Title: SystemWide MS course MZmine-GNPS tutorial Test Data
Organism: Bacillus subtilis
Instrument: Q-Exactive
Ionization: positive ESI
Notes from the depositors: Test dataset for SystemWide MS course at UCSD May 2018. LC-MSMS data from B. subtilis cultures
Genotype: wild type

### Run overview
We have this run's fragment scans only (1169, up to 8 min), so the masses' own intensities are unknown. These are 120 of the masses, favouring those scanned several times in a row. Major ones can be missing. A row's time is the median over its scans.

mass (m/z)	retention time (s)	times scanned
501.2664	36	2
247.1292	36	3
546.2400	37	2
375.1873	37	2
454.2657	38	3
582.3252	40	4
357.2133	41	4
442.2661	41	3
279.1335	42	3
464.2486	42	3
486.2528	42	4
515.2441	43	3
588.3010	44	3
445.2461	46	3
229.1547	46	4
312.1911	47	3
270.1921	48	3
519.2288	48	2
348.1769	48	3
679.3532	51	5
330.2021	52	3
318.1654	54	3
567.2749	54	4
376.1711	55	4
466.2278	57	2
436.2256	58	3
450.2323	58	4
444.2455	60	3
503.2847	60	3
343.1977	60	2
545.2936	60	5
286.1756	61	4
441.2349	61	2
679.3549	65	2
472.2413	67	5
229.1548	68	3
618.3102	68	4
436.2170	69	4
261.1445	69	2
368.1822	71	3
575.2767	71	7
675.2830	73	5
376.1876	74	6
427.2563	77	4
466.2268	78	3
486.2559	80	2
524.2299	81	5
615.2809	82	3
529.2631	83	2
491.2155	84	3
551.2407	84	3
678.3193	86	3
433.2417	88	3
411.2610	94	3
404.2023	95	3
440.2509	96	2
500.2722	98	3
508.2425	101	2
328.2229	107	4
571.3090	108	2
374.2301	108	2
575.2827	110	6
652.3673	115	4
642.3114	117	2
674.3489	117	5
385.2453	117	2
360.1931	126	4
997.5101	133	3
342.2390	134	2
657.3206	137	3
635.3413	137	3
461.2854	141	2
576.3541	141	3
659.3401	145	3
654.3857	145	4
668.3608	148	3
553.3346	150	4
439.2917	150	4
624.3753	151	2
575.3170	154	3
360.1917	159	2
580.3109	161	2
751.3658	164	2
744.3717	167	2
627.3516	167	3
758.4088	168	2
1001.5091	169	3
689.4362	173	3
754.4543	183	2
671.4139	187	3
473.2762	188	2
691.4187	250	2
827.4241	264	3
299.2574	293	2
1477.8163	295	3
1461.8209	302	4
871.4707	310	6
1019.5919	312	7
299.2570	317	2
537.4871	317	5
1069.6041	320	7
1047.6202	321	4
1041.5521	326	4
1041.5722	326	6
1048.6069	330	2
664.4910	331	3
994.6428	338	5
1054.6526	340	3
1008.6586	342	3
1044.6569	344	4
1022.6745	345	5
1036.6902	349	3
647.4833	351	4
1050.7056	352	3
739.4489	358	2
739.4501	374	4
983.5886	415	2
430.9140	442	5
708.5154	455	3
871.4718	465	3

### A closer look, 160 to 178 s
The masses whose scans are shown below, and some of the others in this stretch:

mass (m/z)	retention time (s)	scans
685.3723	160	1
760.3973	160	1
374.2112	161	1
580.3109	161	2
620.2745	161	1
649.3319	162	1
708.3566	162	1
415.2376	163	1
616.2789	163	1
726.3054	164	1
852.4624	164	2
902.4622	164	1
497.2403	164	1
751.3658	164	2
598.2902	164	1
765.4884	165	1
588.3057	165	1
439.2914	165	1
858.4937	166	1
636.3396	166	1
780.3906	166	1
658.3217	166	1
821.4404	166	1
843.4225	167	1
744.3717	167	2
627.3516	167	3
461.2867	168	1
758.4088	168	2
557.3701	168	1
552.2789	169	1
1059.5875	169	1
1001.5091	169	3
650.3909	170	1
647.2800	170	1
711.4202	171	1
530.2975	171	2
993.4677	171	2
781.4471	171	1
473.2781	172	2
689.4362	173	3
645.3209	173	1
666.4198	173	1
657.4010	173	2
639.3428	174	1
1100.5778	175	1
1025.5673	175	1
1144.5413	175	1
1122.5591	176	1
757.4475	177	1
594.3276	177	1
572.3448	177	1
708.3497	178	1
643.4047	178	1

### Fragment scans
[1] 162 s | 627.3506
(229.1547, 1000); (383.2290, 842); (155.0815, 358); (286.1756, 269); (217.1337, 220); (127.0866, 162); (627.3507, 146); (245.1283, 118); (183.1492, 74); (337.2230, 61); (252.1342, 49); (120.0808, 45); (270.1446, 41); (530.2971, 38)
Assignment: Likely Isoleucine, L-prolyl-phenylalanyl-prolylglycyl-prolyl-, CCC(C)C(NC(=O)C1CCCN1C(=O)CNC(=O)C1CCCN1C(=O)C(Cc1ccccc1)NC(=O)C1CCCN1)C(=O)O or a close isomer (C32H46N6O7, [M+H]+).
Assigned peaks:
  m/z 627.3507 precursor
  m/z 383.2290 C18H31N4O5+
  m/z 286.1756 C13H24N3O4+
  m/z 270.1446 C12H20N3O4+
  m/z 252.1342 C12H18N3O3+
  m/z 245.1283 C14H17N2O2+
  m/z 229.1547 C11H21N2O3+
  m/z 217.1337 C13H17N2O+
  m/z 183.1492 C10H19N2O+
  m/z 155.0815 C7H11N2O2+
  m/z 127.0866 C6H11N2O+
  m/z 120.0808 C8H10N+

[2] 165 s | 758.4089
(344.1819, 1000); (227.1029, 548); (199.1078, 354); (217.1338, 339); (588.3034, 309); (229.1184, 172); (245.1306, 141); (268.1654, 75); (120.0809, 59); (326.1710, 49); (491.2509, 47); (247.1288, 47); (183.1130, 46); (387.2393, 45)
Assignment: Ion C37H56N7O10+, likely [M+H]+ of C37H55N7O10; structure open.
Chance of each structure for C37H55N7O10 [M+H]+:
  CC(NC(=O)C(N)C(C)C)C(=O)N1CCCC1C(=O)NC(Cc1ccccc1)C(=O)N1CCCC1C(=O)NC(CCC(=O)O)C(=O)NC(C(=O)O)C(C)C (in silico), p=15%
  other, p=85%
Assigned peaks:
  m/z 588.3034 C29H42N5O8+
  m/z 491.2509 C24H35N4O7+
  m/z 387.2393 C21H31N4O3+
  m/z 344.1819 C15H26N3O6+
  m/z 326.1710 C15H24N3O5+
  m/z 268.1654 C13H22N3O3+
  m/z 247.1288 C10H19N2O5+
  m/z 229.1184 C10H17N2O4+
  m/z 227.1029 C10H15N2O4+
  m/z 217.1338 C13H17N2O+
  m/z 199.1078 C9H15N2O3+
  m/z 183.1130 C9H15N2O2+
  m/z 120.0809 C8H10N+

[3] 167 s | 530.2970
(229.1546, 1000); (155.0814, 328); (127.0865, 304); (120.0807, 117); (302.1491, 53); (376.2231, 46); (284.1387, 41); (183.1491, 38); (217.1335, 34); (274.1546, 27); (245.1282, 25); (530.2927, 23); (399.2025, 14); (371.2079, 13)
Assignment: Ion C27H40N5O6+, likely [M+H]+ of C27H39N5O6; structure open. Likely class: Polypeptides.
Chance of each structure for C27H39N5O6 [M+H]+:
  CCC(C)C(NC(=O)C1CCCN1C(=O)C(Cc1ccccc1)NC(=O)C1CCCN1C(=O)CN)C(=O)O, p=49%
  CC(C)CC(NC(=O)C1CCCN1C(=O)C(Cc1ccccc1)NC(=O)C1CCCN1C(=O)CN)C(=O)O, p=21%
  other, p=30%
Assigned peaks:
  m/z 530.2927 precursor
  m/z 376.2231 C20H30N3O4+
  m/z 302.1491 C16H20N3O3+
  m/z 284.1387 C16H18N3O2+
  m/z 229.1546 C11H21N2O3+
  m/z 155.0814 C7H11N2O2+
  m/z 127.0865 C6H11N2O+
  m/z 120.0807 C8H10N+

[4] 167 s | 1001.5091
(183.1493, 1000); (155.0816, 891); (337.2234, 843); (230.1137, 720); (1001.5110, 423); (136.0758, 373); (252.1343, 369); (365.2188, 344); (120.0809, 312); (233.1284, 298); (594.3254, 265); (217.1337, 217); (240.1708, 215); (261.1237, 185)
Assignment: [M+H]+ of C50H68N10O12; a weak lead is CCC(C)C(NC(=O)C1CCCN1C(=O)CNC(=O)C1CCCN1C(=O)C(Cc1ccccc1)NC(=O)C1CCCN1C(=O)C(N)Cc1ccc(O)cc1)C(=O)N1CCCC1C(=O)NC(CC(N)=O)C(=O)O or something close to it.
Chance of each structure for C50H68N10O12 [M+H]+:
  CCC(C)C(NC(=O)C1CCCN1C(=O)CNC(=O)C1CCCN1C(=O)C(Cc1ccccc1)NC(=O)C1CCCN1C(=O)C(N)Cc1ccc(O)cc1)C(=O)N1CCCC1C(=O)NC(CC(N)=O)C(=O)O, p=39%
  other, p=61%
Assigned peaks:
  m/z 1001.5110 precursor
  m/z 261.1237 C14H17N2O3+
  m/z 252.1343 C12H18N3O3+
  m/z 240.1708 C12H22N3O2+
  m/z 233.1284 C13H17N2O2+
  m/z 230.1137 C9H16N3O4+
  m/z 217.1337 C13H17N2O+
  m/z 183.1493 C10H19N2O+
  m/z 155.0816 C7H11N2O2+
  m/z 136.0758 C8H10NO+
  m/z 120.0809 C8H10N+

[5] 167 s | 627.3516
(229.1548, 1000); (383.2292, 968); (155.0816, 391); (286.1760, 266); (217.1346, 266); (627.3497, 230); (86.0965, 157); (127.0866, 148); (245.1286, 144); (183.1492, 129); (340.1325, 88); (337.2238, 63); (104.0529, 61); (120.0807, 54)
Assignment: Likely Isoleucine, L-prolyl-phenylalanyl-prolylglycyl-prolyl-, CCC(C)C(NC(=O)C1CCCN1C(=O)CNC(=O)C1CCCN1C(=O)C(Cc1ccccc1)NC(=O)C1CCCN1)C(=O)O or a close isomer (C32H46N6O7, [M+H]+). Likely class: Polypeptides.
Assigned peaks:
  m/z 627.3497 precursor
  m/z 383.2292 C18H31N4O5+
  m/z 340.1325 C23H18NO2+
  m/z 337.2238 C17H29N4O3+
  m/z 286.1760 C13H24N3O4+
  m/z 245.1286 C14H17N2O2+
  m/z 229.1548 C11H21N2O3+
  m/z 217.1346 C13H17N2O+
  m/z 183.1492 C10H19N2O+
  m/z 155.0816 C7H11N2O2+
  m/z 127.0866 C6H11N2O+
  m/z 120.0807 C8H10N+
  m/z 86.0965 C5H12N+

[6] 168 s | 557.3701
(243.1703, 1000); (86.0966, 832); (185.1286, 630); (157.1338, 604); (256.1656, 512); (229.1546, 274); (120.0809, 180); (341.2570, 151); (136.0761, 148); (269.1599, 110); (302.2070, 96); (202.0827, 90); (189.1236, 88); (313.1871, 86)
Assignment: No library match. Candidate ion formulas, none certain: C31H49N4O5+, score 0.08. Fragments with one fitting formula: 157.1338 C8H17N2O+, 136.0761 C8H10NO+, 120.0809 C8H10N+, 86.0966 C5H12N+. Often a marker: 120.0809 (phenylalanine immonium); isomers are possible.

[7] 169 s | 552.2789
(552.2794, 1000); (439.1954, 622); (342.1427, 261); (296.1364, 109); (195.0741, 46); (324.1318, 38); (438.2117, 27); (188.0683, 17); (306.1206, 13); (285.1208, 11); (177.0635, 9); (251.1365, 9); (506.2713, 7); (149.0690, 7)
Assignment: Elutes with scan 3, and together they fit one molecule, C27H39N5O6, as [M+H]+ there and [M+Na]+ here. [M+Na]+ of C27H39N5O6; a weak lead is CC(C)CC(NC(=O)C1CCCN1C(=O)C(Cc1ccccc1)NC(=O)C1CCCN1C(=O)CN)C(=O)O or something close to it. Likely class: Polypeptides.
Assigned peaks:
  m/z 552.2794 precursor
  m/z 439.1954 C21H28N4NaO5+
  m/z 438.2117 C21H29N5NaO4+
  m/z 342.1427 C16H21N3NaO4+
  m/z 324.1318 C16H19N3NaO3+
  m/z 195.0741 C7H12N2NaO3+

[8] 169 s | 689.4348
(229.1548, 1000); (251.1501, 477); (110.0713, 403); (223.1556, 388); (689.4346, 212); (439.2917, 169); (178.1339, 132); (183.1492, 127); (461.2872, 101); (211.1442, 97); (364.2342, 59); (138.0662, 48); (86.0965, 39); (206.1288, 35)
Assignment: [M+H]+ of C34H56N8O7; a weak lead is CC(C)CC(NC(=O)C1CCCN1C(=O)C(CC(C)C)NC(=O)C1CCCN1C(=O)C(CC(C)C)NC(=O)C(N)Cc1cnc[nH]1)C(=O)O or something close to it.
Chance of each structure for C34H56N8O7 [M+H]+:
  CC(C)CC(NC(=O)C1CCCN1C(=O)C(CC(C)C)NC(=O)C1CCCN1C(=O)C(CC(C)C)NC(=O)C(N)Cc1cnc[nH]1)C(=O)O, p=31%
  CC(C)CC(N)C(=O)NC(Cc1cnc[nH]1)C(=O)NC(CC(C)C)C(=O)N1CCCC1C(=O)NC(CC(C)C)C(=O)N1CCCC1C(=O)O, p=4%
  other, p=65%
Assigned peaks:
  m/z 689.4346 precursor
  m/z 461.2872 C23H37N6O4+
  m/z 251.1501 C12H19N4O2+
  m/z 229.1548 C11H21N2O3+
  m/z 223.1556 C11H19N4O+
  m/z 211.1442 C11H19N2O2+
  m/z 183.1492 C10H19N2O+
  m/z 178.1339 C10H16N3+
  m/z 138.0662 C6H8N3O+
  m/z 110.0713 C5H8N3+

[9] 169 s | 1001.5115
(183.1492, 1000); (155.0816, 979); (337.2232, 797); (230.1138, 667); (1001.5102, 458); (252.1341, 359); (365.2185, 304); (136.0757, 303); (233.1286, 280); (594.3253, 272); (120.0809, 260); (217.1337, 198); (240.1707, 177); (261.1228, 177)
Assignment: [M+H]+ of C50H68N10O12; a weak lead is CCC(C)C(NC(=O)C1CCCN1C(=O)CNC(=O)C1CCCN1C(=O)C(Cc1ccccc1)NC(=O)C1CCCN1C(=O)C(N)Cc1ccc(O)cc1)C(=O)N1CCCC1C(=O)NC(CC(N)=O)C(=O)O or something close to it.
Chance of each structure for C50H68N10O12 [M+H]+:
  CCC(C)C(NC(=O)C1CCCN1C(=O)CNC(=O)C1CCCN1C(=O)C(Cc1ccccc1)NC(=O)C1CCCN1C(=O)C(N)Cc1ccc(O)cc1)C(=O)N1CCCC1C(=O)NC(CC(N)=O)C(=O)O, p=39%
  other, p=61%
Assigned peaks:
  m/z 1001.5102 precursor
  m/z 365.2185 C18H29N4O4+
  m/z 261.1228 C14H17N2O3+
  m/z 252.1341 C12H18N3O3+
  m/z 240.1707 C12H22N3O2+
  m/z 233.1286 C13H17N2O2+
  m/z 230.1138 C9H16N3O4+
  m/z 217.1337 C13H17N2O+
  m/z 183.1492 C10H19N2O+
  m/z 155.0816 C7H11N2O2+
  m/z 136.0757 C8H10NO+
  m/z 120.0809 C8H10N+

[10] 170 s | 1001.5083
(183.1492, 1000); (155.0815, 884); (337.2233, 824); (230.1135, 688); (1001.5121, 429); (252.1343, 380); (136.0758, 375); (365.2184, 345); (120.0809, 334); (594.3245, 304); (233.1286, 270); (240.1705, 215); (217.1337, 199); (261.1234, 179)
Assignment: [M+H]+ of C50H68N10O12; a weak lead is CCC(C)C(NC(=O)C1CCCN1C(=O)CNC(=O)C1CCCN1C(=O)C(Cc1ccccc1)NC(=O)C1CCCN1C(=O)C(N)Cc1ccc(O)cc1)C(=O)N1CCCC1C(=O)NC(CC(N)=O)C(=O)O or something close to it.
Chance of each structure for C50H68N10O12 [M+H]+:
  CCC(C)C(NC(=O)C1CCCN1C(=O)CNC(=O)C1CCCN1C(=O)C(Cc1ccccc1)NC(=O)C1CCCN1C(=O)C(N)Cc1ccc(O)cc1)C(=O)N1CCCC1C(=O)NC(CC(N)=O)C(=O)O, p=39%
  other, p=61%
Assigned peaks:
  m/z 1001.5121 precursor
  m/z 365.2184 C18H29N4O4+
  m/z 261.1234 C14H17N2O3+
  m/z 252.1343 C12H18N3O3+
  m/z 240.1705 C12H22N3O2+
  m/z 233.1286 C13H17N2O2+
  m/z 230.1135 C9H16N3O4+
  m/z 217.1337 C13H17N2O+
  m/z 183.1492 C10H19N2O+
  m/z 155.0815 C7H11N2O2+
  m/z 136.0758 C8H10NO+
  m/z 120.0809 C8H10N+

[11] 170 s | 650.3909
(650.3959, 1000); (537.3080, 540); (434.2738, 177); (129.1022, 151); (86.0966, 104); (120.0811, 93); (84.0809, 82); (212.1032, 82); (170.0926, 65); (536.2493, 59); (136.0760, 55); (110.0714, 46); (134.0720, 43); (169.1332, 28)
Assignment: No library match. No confident formula. Fragments with one fitting formula: 170.0926 C7H12N3O2+, 169.1332 C9H17N2O+, 136.0760 C8H10NO+, 129.1022 C6H13N2O+, 120.0811 C8H10N+, 110.0714 C5H8N3+, 86.0966 C5H12N+, 84.0809 C5H10N+. Often a marker: 120.0811 (phenylalanine immonium), 86.0966 (leucine or isoleucine immonium), 84.0809 (lysine or pipecolate immonium); isomers are possible.

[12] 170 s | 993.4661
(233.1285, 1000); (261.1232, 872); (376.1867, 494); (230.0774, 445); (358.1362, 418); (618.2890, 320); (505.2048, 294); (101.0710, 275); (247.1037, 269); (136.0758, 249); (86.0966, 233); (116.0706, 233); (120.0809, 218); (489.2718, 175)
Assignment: Ion C47H65N10O14+, likely [M+H]+ of C47H64N10O14; structure open.
Assigned peaks:
  m/z 376.1867 C19H26N3O5+
  m/z 261.1232 C14H17N2O3+
  m/z 247.1037 C8H15N4O5+
  m/z 233.1285 C13H17N2O2+
  m/z 230.0774 C8H12N3O5+
  m/z 136.0758 C8H10NO+
  m/z 120.0809 C8H10N+
  m/z 116.0706 C5H10NO2+
  m/z 101.0710 C4H9N2O+
  m/z 86.0966 C5H12N+

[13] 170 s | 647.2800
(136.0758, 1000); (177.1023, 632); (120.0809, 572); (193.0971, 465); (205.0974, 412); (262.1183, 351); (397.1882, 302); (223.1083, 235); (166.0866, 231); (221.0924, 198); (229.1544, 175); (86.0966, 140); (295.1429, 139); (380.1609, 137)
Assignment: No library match. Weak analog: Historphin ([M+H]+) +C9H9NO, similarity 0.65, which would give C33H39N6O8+. No confident formula. Fragments with one fitting formula: 166.0866 C9H12NO2+, 136.0758 C8H10NO+, 120.0809 C8H10N+, 86.0966 C5H12N+. Often a marker: 136.0758 (tyrosine immonium), 120.0809 (phenylalanine immonium); isomers are possible.

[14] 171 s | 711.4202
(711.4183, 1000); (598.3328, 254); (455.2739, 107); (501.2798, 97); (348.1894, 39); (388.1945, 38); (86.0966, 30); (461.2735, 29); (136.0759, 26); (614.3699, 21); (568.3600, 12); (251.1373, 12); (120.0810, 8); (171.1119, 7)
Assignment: Appears at about the same time as scan 8, and together they fit one molecule, C34H56N8O7, as [M+H]+ there and [M+Na]+ here. From this scan alone: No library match. No confident formula. Fragments with one fitting formula: 136.0759 C8H10NO+, 86.0966 C5H12N+.

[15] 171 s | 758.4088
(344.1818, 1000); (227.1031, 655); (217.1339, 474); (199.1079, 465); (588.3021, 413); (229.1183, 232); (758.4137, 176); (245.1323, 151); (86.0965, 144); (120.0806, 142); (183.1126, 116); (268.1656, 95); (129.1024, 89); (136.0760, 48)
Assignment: Ion C37H56N7O10+, likely [M+H]+ of C37H55N7O10; structure open.
Chance of each structure for C37H55N7O10 [M+H]+:
  CC(NC(=O)C(N)C(C)C)C(=O)N1CCCC1C(=O)NC(Cc1ccccc1)C(=O)N1CCCC1C(=O)NC(CCC(=O)O)C(=O)NC(C(=O)O)C(C)C (in silico), p=15%
  other, p=85%
Assigned peaks:
  m/z 758.4137 precursor
  m/z 588.3021 C29H42N5O8+
  m/z 344.1818 C15H26N3O6+
  m/z 268.1656 C13H22N3O3+
  m/z 245.1323 C19H17+
  m/z 229.1183 C10H17N2O4+
  m/z 217.1339 C13H17N2O+
  m/z 199.1079 C9H15N2O3+
  m/z 183.1126 C9H15N2O2+
  m/z 136.0760 C8H10NO+
  m/z 129.1024 C6H13N2O+
  m/z 120.0806 C8H10N+
  m/z 86.0965 C5H12N+

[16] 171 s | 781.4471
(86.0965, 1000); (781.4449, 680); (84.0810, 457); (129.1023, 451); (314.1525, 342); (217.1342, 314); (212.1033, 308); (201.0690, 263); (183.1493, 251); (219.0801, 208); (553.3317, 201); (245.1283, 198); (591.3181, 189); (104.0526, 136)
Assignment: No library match. No confident formula. Fragments with one fitting formula: 129.1023 C6H13N2O+, 86.0965 C5H12N+, 84.0810 C5H10N+. Often a marker: 86.0965 (leucine or isoleucine immonium), 84.0810 (lysine or pipecolate immonium); isomers are possible.

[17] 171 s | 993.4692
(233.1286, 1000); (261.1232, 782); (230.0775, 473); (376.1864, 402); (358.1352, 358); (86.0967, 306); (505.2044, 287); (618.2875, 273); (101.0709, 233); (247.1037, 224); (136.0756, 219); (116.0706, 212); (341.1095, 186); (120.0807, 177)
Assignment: Ion C47H65N10O14+, likely [M+H]+ of C47H64N10O14; structure open.
Assigned peaks:
  m/z 376.1864 C19H26N3O5+
  m/z 341.1095 C13H17N4O7+
  m/z 261.1232 C14H17N2O3+
  m/z 247.1037 C8H15N4O5+
  m/z 233.1286 C13H17N2O2+
  m/z 230.0775 C8H12N3O5+
  m/z 136.0756 C8H10NO+
  m/z 120.0807 C8H10N+
  m/z 116.0706 C5H10NO2+
  m/z 101.0709 C4H9N2O+
  m/z 86.0967 C5H12N+

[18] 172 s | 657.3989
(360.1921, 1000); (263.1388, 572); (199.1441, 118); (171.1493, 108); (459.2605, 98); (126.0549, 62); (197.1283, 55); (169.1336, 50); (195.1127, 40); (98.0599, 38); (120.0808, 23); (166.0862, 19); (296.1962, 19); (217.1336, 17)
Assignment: Likely CC(C)C(N)C(=O)NC(C(=O)NC(C(=O)N1CCCC1C(=O)N1CCCC1C(=O)NC(Cc1ccccc1)C(=O)O)C(C)C)C(C)C or a close isomer (C34H52N6O7, [M+H]+).
Assigned peaks:
  m/z 459.2605 C24H35N4O5+
  m/z 360.1921 C19H26N3O4+
  m/z 263.1388 C14H19N2O3+
  m/z 199.1441 C10H19N2O2+
  m/z 197.1283 C10H17N2O2+
  m/z 195.1127 C10H15N2O2+
  m/z 171.1493 C9H19N2O+
  m/z 169.1336 C9H17N2O+
  m/z 126.0549 C6H8NO2+

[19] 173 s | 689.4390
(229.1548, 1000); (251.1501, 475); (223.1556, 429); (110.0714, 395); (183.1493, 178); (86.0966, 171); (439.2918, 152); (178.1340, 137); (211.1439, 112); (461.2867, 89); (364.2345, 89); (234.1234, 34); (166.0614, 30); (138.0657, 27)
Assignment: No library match. No confident formula. Fragments with one fitting formula: 110.0714 C5H8N3+, 86.0966 C5H12N+. Often a marker: 110.0714 (histidine immonium), 86.0966 (leucine or isoleucine immonium); isomers are possible.

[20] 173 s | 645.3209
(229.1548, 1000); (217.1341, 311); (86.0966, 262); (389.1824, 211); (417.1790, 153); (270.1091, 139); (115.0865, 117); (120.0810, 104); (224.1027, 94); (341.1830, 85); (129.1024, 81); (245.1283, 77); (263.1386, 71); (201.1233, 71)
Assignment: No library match. No confident formula. Fragments with one fitting formula: 129.1024 C6H13N2O+, 120.0810 C8H10N+, 115.0865 C5H11N2O+, 86.0966 C5H12N+. Often a marker: 86.0966 (leucine or isoleucine immonium); isomers are possible.

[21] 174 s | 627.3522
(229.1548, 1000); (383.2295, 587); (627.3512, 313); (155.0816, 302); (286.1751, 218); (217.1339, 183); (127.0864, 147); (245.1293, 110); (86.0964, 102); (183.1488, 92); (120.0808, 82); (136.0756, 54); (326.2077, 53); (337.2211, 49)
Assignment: Likely Isoleucine, L-prolyl-phenylalanyl-prolylglycyl-prolyl-, CCC(C)C(NC(=O)C1CCCN1C(=O)CNC(=O)C1CCCN1C(=O)C(Cc1ccccc1)NC(=O)C1CCCN1)C(=O)O or a close isomer (C32H46N6O7, [M+H]+). Likely class: Polypeptides.
Assigned peaks:
  m/z 627.3512 precursor
  m/z 383.2295 C18H31N4O5+
  m/z 326.2077 C16H28N3O4+
  m/z 286.1751 C11H22N6O3+•
  m/z 245.1293 C14H17N2O2+
  m/z 229.1548 C11H21N2O3+
  m/z 217.1339 C13H17N2O+
  m/z 183.1488 C10H19N2O+
  m/z 155.0816 C7H11N2O2+
  m/z 136.0756 C8H10NO+
  m/z 127.0864 C6H11N2O+
  m/z 120.0808 C8H10N+
  m/z 86.0964 C5H12N+

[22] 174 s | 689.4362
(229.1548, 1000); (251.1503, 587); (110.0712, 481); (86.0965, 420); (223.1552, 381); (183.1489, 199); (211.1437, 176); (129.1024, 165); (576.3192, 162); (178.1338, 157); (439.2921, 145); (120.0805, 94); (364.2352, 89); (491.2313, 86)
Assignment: [M+H]+ of C34H56N8O7; a weak lead is CC(C)CC(NC(=O)C1CCCN1C(=O)C(CC(C)C)NC(=O)C1CCCN1C(=O)C(CC(C)C)NC(=O)C(N)Cc1cnc[nH]1)C(=O)O or something close to it.
Chance of each structure for C34H56N8O7 [M+H]+:
  CC(C)CC(NC(=O)C1CCCN1C(=O)C(CC(C)C)NC(=O)C1CCCN1C(=O)C(CC(C)C)NC(=O)C(N)Cc1cnc[nH]1)C(=O)O, p=31%
  CC(C)CC(N)C(=O)NC(Cc1cnc[nH]1)C(=O)NC(CC(C)C)C(=O)N1CCCC1C(=O)NC(CC(C)C)C(=O)N1CCCC1C(=O)O, p=4%
  other, p=65%
Assigned peaks:
  m/z 364.2352 C18H30N5O3+
  m/z 251.1503 C12H19N4O2+
  m/z 229.1548 C11H21N2O3+
  m/z 223.1552 C11H19N4O+
  m/z 211.1437 C11H19N2O2+
  m/z 183.1489 C10H19N2O+
  m/z 178.1338 C10H16N3+
  m/z 129.1024 C6H13N2O+
  m/z 120.0805 C8H10N+
  m/z 110.0712 C5H8N3+
  m/z 86.0965 C5H12N+

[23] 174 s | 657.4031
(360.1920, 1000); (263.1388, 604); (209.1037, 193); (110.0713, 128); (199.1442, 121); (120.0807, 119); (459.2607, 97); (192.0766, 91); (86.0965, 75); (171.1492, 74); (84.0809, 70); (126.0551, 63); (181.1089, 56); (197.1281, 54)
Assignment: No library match. No confident formula. Fragments with one fitting formula: 171.1492 C9H19N2O+, 126.0551 C6H8NO2+, 120.0807 C8H10N+, 110.0713 C5H8N3+, 86.0965 C5H12N+, 84.0809 C5H10N+.

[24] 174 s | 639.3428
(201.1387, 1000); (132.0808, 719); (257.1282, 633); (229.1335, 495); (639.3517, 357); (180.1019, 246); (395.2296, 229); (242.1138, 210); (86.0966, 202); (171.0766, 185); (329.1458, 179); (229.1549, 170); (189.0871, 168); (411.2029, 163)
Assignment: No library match. No confident formula. Fragments with one fitting formula: 171.0766 C7H11N2O3+, 132.0808 C9H10N+, 86.0966 C5H12N+. Often a marker: 86.0966 (leucine or isoleucine immonium); isomers are possible.

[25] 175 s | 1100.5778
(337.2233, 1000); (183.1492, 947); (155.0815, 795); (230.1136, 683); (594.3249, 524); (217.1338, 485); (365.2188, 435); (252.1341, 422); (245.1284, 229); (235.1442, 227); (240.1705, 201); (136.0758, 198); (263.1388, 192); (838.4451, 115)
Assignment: [M+H]+ of C55H77N11O13; a weak lead is CCC(C)C(NC(=O)C1CCCN1C(=O)CNC(=O)C1CCCN1C(=O)C(Cc1ccccc1)NC(=O)C1CCCN1C(=O)C(Cc1ccc(O)cc1)NC(=O)C(N)C(C)C)C(=O)N1CCCC1C(=O)NC(CC(N)=O)C(=O)O or something close to it. Likely class: Carboxylic acids and derivatives.
Chance of each structure for C55H77N11O13 [M+H]+:
  CCC(C)C(NC(=O)C1CCCN1C(=O)CNC(=O)C1CCCN1C(=O)C(Cc1ccccc1)NC(=O)C1CCCN1C(=O)C(Cc1ccc(O)cc1)NC(=O)C(N)C(C)C)C(=O)N1CCCC1C(=O)NC(CC(N)=O)C(=O)O, p=20%
  other, p=80%
Assigned peaks:
  m/z 263.1388 C14H19N2O3+
  m/z 252.1341 C12H18N3O3+
  m/z 245.1284 C14H17N2O2+
  m/z 240.1705 C12H22N3O2+
  m/z 235.1442 C13H19N2O2+
  m/z 230.1136 C9H16N3O4+
  m/z 217.1338 C13H17N2O+
  m/z 183.1492 C10H19N2O+
  m/z 155.0815 C7H11N2O2+
  m/z 136.0758 C8H10NO+

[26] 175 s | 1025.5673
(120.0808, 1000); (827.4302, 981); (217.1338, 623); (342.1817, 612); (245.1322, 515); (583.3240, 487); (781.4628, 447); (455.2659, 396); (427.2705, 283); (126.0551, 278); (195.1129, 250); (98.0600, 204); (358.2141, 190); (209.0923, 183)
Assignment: Tentative composition C50H77N10O13+.
Assigned peaks:
  m/z 342.1817 C19H24N3O3+
  m/z 217.1338 C13H17N2O+
  m/z 209.0923 C10H13N2O3+
  m/z 195.1129 C10H15N2O2+
  m/z 126.0551 C6H8NO2+
  m/z 120.0808 C8H10N+
  m/z 98.0600 C5H8NO+

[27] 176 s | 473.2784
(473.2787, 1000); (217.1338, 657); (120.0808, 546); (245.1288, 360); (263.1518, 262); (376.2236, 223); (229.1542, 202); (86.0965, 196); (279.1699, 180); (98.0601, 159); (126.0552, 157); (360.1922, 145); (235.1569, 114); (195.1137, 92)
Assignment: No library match. No confident formula. Fragments with one fitting formula: 126.0552 C6H8NO2+, 120.0808 C8H10N+, 98.0601 C5H8NO+, 86.0965 C5H12N+. Often a marker: 120.0808 (phenylalanine immonium), 86.0965 (leucine or isoleucine immonium); isomers are possible.

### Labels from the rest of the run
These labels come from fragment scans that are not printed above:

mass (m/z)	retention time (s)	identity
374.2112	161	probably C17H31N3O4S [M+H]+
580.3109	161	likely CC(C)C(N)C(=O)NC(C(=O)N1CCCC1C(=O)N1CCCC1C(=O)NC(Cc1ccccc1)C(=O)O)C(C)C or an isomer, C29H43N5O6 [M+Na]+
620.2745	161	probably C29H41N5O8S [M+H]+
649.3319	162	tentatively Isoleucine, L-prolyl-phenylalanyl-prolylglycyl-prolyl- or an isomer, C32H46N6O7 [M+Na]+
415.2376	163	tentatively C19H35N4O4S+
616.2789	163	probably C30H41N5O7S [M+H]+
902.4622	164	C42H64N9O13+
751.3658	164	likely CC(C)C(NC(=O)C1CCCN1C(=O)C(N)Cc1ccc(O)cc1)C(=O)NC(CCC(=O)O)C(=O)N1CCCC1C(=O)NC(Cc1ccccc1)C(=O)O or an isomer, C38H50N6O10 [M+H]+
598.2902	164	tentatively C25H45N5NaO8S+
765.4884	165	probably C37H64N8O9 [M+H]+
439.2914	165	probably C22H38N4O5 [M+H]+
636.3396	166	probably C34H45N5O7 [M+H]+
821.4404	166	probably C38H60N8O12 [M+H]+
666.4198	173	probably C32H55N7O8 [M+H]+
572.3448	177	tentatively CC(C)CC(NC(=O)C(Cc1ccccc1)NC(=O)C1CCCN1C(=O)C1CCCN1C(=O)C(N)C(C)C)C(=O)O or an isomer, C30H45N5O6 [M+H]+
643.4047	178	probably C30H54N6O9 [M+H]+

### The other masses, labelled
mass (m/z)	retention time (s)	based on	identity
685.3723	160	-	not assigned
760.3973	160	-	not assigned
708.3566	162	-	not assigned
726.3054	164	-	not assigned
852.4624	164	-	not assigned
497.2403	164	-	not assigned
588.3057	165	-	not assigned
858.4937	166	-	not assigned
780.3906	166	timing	probably [M+Na]+ of the molecule that gives 758.4088 (C37H55N7O10)
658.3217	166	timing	probably [M+Na]+ of the molecule that gives 636.3396 (C34H45N5O7)
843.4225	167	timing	probably [M+Na]+ of the molecule that gives 821.4404 (C38H60N8O12)
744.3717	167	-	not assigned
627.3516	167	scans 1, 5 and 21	likely Isoleucine, L-prolyl-phenylalanyl-prolylglycyl-prolyl- or an isomer, C32H46N6O7 [M+H]+
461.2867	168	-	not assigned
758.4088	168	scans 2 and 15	probably C37H55N7O10 [M+H]+
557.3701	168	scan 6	not assigned
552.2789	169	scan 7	tentatively CC(C)CC(NC(=O)C1CCCN1C(=O)C(Cc1ccccc1)NC(=O)C1CCCN1C(=O)CN)C(=O)O or an isomer, C27H39N5O6 [M+Na]+
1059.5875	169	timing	probably [2M+H]+ of the molecule that gives 552.2789 (C27H39N5O6)
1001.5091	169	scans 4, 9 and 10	tentatively CCC(C)C(NC(=O)C1CCCN1C(=O)CNC(=O)C1CCCN1C(=O)C(Cc1ccccc1)NC(=O)C1CCCN1C(=O)C(N)Cc1ccc(O)cc1)C(=O)N1CCCC1C(=O)NC(CC(N)=O)C(=O)O or an isomer, C50H68N10O12 [M+H]+
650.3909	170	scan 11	not assigned
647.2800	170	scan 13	not assigned
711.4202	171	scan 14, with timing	probably [M+Na]+ of the molecule that gives 689.4362 (C34H56N8O7)
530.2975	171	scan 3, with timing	probably [M+H]+ of the molecule that gives 552.2789 (C27H39N5O6)
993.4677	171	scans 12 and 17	probably C47H64N10O14 [M+H]+
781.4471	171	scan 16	not assigned
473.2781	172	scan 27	not assigned
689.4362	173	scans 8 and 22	tentatively CC(C)CC(NC(=O)C1CCCN1C(=O)C(CC(C)C)NC(=O)C1CCCN1C(=O)C(CC(C)C)NC(=O)C(N)Cc1cnc[nH]1)C(=O)O or an isomer, C34H56N8O7 [M+H]+
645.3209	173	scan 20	not assigned
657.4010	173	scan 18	likely CC(C)C(N)C(=O)NC(C(=O)NC(C(=O)N1CCCC1C(=O)N1CCCC1C(=O)NC(Cc1ccccc1)C(=O)O)C(C)C)C(C)C or an isomer, C34H52N6O7 [M+H]+
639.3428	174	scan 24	not assigned
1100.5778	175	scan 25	tentatively CCC(C)C(NC(=O)C1CCCN1C(=O)CNC(=O)C1CCCN1C(=O)C(Cc1ccccc1)NC(=O)C1CCCN1C(=O)C(Cc1ccc(O)cc1)NC(=O)C(N)C(C)C)C(=O)N1CCCC1C(=O)NC(CC(N)=O)C(=O)O or an isomer, C55H77N11O13 [M+H]+
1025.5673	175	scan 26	tentatively C50H77N10O13+
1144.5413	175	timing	probably [M+2Na-H]+ of the molecule that gives 1100.5778 (C55H77N11O13)
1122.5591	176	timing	probably [M+Na]+ of the molecule that gives 1100.5778 (C55H77N11O13)
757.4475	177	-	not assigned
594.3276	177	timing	probably [M+Na]+ of the molecule that gives 572.3448 (C30H45N5O6)
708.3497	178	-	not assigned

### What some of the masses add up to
- At 166 s, 2 masses probably come from one molecule, C34H45N5O7: 636.3396 [M+H]+ and 658.3217 [M+Na]+.
- At 166 s, 2 masses probably come from one molecule, C38H60N8O12: 821.4404 [M+H]+ and 843.4225 [M+Na]+.
- At 168 s, 2 masses probably come from one molecule, C37H55N7O10: 758.4088 [M+H]+ and 780.3906 [M+Na]+.
- At 169 s, 3 masses probably come from one molecule, tentatively CC(C)CC(NC(=O)C1CCCN1C(=O)C(Cc1ccccc1)NC(=O)C1CCCN1C(=O)CN)C(=O)O or an isomer (C27H39N5O6): 552.2789 [M+Na]+, 530.2975 [M+H]+ and 1059.5875 [2M+H]+.
- At 173 s, 2 masses probably come from one molecule, tentatively CC(C)CC(NC(=O)C1CCCN1C(=O)C(CC(C)C)NC(=O)C1CCCN1C(=O)C(CC(C)C)NC(=O)C(N)Cc1cnc[nH]1)C(=O)O or an isomer (C34H56N8O7): 689.4362 [M+H]+ and 711.4202 [M+Na]+.
- At 175 s, 3 masses probably come from one molecule, tentatively CCC(C)C(NC(=O)C1CCCN1C(=O)CNC(=O)C1CCCN1C(=O)C(Cc1ccccc1)NC(=O)C1CCCN1C(=O)C(Cc1ccc(O)cc1)NC(=O)C(N)C(C)C)C(=O)N1CCCC1C(=O)NC(CC(N)=O)C(=O)O or an isomer (C55H77N11O13): 1100.5778 [M+H]+, 1122.5591 [M+Na]+ and 1144.5413 [M+2Na-H]+.
- At 177 s, 2 masses probably come from one molecule, tentatively CC(C)CC(NC(=O)C(Cc1ccccc1)NC(=O)C1CCCN1C(=O)C1CCCN1C(=O)C(N)C(C)C)C(=O)O or an isomer (C30H45N5O6): 572.3448 [M+H]+ and 594.3276 [M+Na]+.